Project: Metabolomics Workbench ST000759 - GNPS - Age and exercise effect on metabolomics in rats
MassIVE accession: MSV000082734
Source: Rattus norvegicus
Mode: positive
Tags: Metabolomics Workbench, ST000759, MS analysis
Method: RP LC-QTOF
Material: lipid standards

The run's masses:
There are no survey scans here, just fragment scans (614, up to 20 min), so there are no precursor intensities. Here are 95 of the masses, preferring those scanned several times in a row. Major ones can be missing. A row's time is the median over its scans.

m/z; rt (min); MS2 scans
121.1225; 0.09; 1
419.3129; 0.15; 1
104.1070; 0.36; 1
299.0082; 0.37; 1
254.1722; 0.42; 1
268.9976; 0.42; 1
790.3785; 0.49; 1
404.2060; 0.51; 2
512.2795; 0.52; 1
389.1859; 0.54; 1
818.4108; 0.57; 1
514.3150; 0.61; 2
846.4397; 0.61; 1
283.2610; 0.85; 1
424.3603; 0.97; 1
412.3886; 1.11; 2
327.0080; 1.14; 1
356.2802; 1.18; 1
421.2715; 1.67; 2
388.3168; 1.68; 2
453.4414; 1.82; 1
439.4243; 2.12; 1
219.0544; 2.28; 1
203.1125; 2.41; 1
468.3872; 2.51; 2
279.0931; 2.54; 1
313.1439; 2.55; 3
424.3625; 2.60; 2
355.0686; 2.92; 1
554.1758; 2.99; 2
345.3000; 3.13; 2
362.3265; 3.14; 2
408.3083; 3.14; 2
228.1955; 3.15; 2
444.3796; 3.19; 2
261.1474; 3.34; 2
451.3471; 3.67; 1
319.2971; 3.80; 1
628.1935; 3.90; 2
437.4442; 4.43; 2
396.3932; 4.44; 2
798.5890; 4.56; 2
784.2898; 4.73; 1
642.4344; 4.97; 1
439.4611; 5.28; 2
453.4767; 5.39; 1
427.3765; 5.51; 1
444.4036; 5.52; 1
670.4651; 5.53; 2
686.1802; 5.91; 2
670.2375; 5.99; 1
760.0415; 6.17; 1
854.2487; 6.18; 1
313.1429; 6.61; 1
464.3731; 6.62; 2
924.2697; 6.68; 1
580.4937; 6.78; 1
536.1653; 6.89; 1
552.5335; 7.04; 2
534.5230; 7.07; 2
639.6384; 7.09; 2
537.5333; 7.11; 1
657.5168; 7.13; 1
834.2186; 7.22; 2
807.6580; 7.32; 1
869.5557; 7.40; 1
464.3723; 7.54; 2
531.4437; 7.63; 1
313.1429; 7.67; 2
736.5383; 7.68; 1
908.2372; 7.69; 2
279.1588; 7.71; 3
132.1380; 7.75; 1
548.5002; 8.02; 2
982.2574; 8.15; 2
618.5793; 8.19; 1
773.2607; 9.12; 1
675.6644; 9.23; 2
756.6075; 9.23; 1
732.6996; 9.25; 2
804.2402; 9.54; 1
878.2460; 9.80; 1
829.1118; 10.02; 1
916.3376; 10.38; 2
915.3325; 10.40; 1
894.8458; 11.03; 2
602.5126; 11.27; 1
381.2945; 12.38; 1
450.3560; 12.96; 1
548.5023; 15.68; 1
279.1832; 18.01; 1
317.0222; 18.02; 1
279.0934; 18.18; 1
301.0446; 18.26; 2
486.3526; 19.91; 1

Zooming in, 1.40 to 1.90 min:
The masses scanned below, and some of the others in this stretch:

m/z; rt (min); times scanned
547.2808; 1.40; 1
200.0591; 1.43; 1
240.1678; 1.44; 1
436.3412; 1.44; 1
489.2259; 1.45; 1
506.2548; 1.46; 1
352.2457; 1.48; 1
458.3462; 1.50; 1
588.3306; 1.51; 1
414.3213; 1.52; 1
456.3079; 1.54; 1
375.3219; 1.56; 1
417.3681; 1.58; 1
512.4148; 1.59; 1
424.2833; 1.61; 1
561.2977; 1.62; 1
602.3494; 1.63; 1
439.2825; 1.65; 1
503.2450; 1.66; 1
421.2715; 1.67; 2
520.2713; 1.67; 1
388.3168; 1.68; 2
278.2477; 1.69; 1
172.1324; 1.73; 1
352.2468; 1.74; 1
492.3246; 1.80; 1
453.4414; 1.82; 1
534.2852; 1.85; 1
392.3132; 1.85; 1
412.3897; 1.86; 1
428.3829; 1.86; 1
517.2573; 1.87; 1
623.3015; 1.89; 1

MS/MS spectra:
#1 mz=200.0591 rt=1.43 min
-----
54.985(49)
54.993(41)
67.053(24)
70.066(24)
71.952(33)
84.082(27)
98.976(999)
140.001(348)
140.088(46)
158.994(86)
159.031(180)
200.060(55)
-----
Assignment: Likely calcium adduct ion: CaC7H14NO3+. Estimated probability 0.58.

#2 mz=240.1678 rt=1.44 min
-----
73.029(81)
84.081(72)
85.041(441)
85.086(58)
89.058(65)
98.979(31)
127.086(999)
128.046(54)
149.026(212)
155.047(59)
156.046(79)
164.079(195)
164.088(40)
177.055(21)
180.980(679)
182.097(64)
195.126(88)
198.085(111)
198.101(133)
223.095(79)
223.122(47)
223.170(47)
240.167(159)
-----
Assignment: Small ions: 84.081 C5H10N+, 73.029 C3H5O2+.

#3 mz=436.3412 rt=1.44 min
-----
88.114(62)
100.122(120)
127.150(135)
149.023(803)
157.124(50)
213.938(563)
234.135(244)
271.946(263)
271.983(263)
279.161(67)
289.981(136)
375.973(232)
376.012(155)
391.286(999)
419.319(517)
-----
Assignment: Ion formula probably C26H46NO4+. Estimated probability 0.54.
Annotated peaks: 88.114 C5H14N+ | 149.023 C8H5O3+ | 279.161 C16H23O4+ | 391.286 C24H39O4+ loss of C2H7N | 419.319 C26H43O4+ loss of NH3

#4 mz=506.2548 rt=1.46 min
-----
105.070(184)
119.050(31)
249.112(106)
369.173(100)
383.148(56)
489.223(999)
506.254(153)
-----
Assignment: Ion formula probably C30H36NO6+. Estimated probability 0.57.
Annotated peaks: 105.070 C8H9+ | 249.112 C14H17O4+ | 383.148 C22H23O6+ | 489.223 C30H33O6+ loss of NH3 | 506.254 C30H36NO6+ precursor

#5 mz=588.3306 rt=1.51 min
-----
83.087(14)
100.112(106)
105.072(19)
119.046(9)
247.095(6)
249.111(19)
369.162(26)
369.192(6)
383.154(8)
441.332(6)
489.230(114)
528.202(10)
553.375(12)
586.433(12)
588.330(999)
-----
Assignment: Small ions: 100.112 C6H14N+, 83.087 C6H11+.

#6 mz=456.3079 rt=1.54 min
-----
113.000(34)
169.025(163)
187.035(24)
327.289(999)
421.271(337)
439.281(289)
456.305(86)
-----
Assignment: Ion formula probably C21H47NO7P+. Another ion of the same compound would help confirm this. Estimated probability 0.50.
Annotated peaks: 169.025 C4H10O5P+ | 327.289 C20H39O3+ | 421.271 C21H42O6P+ loss of H2O + NH3 | 439.281 C21H44O7P+ loss of NH3 | 456.305 C21H47NO7P+ precursor

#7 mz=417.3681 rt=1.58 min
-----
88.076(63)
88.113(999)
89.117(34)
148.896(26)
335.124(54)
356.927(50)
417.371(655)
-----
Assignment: Small ions: 88.113 C5H14N+, 88.076 C4H10NO+. Tentative formulas, best first: C23H49N2O4+, score 0.24.

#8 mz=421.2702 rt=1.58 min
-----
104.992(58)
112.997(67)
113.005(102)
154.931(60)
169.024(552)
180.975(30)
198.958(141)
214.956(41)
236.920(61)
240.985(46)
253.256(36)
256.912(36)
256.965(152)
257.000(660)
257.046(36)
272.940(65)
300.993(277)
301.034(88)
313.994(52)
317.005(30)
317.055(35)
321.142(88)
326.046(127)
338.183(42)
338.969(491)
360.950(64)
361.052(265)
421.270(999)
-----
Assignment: Ion formula probably C21H42O6P+. Another ion of the same compound would help confirm this. Much of the strong signal is not assigned to this ion.

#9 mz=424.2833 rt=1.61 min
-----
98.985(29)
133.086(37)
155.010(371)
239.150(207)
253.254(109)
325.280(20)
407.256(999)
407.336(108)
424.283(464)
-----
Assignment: Neutral losses: NH3 to 407.256. Tentative formulas, best first: C20H43NO6P+, score 0.31; C25H39NNaO3+, score 0.08.

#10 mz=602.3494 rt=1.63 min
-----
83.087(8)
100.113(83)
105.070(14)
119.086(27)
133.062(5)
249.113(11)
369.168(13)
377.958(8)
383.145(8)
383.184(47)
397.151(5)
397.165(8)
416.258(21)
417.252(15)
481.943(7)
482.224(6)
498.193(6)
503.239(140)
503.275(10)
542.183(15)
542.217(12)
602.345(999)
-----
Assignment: Small ions: 100.113 C6H14N+, 83.087 C6H11+. Tentative formulas, best first: C37H48NO6+, score 0.19.

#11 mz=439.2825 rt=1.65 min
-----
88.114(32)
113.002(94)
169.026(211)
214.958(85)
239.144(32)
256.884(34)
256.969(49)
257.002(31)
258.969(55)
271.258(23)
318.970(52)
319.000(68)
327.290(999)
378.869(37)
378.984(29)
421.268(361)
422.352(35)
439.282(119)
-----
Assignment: C21H44O7P+; most likely C21H43O7P as [M+H]+. No structure assigned. Estimated probability 0.73.
Chance of each structure for C21H43O7P [M+H]+: CCCCCCCCCCCCCCCCC(=O)OCC(O)COP(=O)(O)OC (in silico): 17% | something else: 83%
Annotated peaks: 113.002 CH6O4P+ | 169.026 C4H10O5P+ | 327.290 C20H39O3+ | 421.268 C21H42O6P+ loss of H2O | 439.282 C21H44O7P+ precursor

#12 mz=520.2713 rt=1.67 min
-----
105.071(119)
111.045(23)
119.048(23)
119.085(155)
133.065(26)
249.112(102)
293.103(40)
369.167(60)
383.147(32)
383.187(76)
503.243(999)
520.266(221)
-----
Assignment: Ion formula probably C31H38NO6+. Estimated probability 0.58.
Annotated peaks: 105.071 C8H9+ | 119.085 C9H11+ | 249.112 C14H17O4+ | 369.167 C22H25O5+ | 383.187 C23H27O5+ | 503.243 C31H35O6+ loss of NH3 | 520.266 C31H38NO6+ precursor

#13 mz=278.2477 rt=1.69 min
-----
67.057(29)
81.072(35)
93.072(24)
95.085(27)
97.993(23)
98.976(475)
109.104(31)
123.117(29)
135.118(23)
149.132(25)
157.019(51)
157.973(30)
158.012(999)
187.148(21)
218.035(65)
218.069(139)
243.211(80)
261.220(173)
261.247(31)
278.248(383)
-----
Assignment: Ion formula probably C18H32NO+. Much of the strong signal is not assigned to this ion.

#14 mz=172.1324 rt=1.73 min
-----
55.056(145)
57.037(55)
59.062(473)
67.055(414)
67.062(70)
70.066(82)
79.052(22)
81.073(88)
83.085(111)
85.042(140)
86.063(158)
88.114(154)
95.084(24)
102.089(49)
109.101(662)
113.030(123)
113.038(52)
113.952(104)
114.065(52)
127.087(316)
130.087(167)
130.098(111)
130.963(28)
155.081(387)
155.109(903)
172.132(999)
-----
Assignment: C9H18NO2+; most likely C9H17NO2 as [M+H]+. No structure assigned. Estimated probability 0.78.
Annotated peaks: 67.055 C5H7+ | 70.066 C4H8N+ | 83.085 C6H11+ loss of C3H7NO2 | 88.114 C5H14N+ loss of C4H4O2 | 109.101 C8H13+ loss of CH5NO2 | 130.087 C6H12NO2+ loss of C3H6 | 155.109 C9H15O2+ loss of NH3 | 172.132 C9H18NO2+ precursor

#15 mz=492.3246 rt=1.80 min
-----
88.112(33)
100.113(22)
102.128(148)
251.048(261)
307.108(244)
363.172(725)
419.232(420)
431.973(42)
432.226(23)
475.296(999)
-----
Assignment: Neutral losses: NH3 to 475.296. Tentative formulas, best first: C28H47NO4P+, score 0.60; C27H46N3O3S+, score 0.20; C30H42N3O3+, score 0.19. Assuming C28H47NO4P+: assigned product ions: 475.296 C28H44O4P+, 419.232 C24H36O4P+, 363.172 C20H28O4P+, 307.108 C16H20O4P+.

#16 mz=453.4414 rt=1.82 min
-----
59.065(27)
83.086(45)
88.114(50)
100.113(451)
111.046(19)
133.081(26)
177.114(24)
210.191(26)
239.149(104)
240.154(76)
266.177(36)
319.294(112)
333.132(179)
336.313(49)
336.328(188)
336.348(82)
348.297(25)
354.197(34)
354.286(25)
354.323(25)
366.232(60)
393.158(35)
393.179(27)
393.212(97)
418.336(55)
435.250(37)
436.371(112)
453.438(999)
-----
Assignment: Small ions: 100.113 C6H14N+, 88.114 C5H14N+, 83.086 C6H11+.

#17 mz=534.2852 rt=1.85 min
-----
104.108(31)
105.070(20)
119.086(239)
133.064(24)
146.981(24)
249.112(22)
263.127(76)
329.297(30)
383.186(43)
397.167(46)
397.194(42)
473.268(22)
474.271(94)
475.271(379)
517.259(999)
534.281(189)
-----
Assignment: Neutral losses: NH3 to 517.259.

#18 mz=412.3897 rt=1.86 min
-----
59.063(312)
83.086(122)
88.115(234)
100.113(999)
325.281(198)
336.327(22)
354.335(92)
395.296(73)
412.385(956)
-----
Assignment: Small ions: 100.113 C6H14N+, 83.086 C6H11+.

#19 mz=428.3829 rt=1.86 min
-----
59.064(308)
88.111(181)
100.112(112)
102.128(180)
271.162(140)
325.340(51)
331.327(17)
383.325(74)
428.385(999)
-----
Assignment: Neutral losses: C2H7N to 383.325. Small ions: 102.128 C6H16N+, 100.112 C6H14N+, 88.111 C5H14N+.

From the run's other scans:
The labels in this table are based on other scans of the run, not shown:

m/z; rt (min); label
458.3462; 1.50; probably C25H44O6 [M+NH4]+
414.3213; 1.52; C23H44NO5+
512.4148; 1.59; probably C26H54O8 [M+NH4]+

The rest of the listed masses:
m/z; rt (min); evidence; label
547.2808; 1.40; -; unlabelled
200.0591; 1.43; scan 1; probably a calcium adduct ion
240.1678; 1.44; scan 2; unlabelled
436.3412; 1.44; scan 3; tentatively C26H46NO4+
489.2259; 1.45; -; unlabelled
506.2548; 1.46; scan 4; tentatively C30H36NO6+
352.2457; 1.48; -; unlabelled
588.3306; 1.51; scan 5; unlabelled
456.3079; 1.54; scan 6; tentatively C21H47NO7P+
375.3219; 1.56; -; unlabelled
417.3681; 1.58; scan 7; unlabelled
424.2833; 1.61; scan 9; unlabelled
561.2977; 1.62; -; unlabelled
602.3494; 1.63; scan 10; unlabelled
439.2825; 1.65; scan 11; probably C21H43O7P [M+H]+
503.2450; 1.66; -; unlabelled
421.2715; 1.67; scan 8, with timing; probably [M+H-H2O]+ of the molecule that gives 439.2825 (C21H43O7P)
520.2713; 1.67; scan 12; tentatively C31H38NO6+
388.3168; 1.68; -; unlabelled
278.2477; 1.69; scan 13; tentatively C18H32NO+ (the spectrum may be mixed)
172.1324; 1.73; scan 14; probably C9H17NO2 [M+H]+
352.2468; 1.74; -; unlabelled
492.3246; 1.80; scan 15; unlabelled
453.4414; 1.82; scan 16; unlabelled
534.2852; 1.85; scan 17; unlabelled
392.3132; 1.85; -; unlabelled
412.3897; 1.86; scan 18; unlabelled
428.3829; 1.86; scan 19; unlabelled
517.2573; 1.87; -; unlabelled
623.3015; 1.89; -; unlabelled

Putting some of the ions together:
- At 1.65 min, 2 masses probably come from one molecule, C21H43O7P: 439.2825 [M+H]+ and 421.2715 [M+H-H2O]+.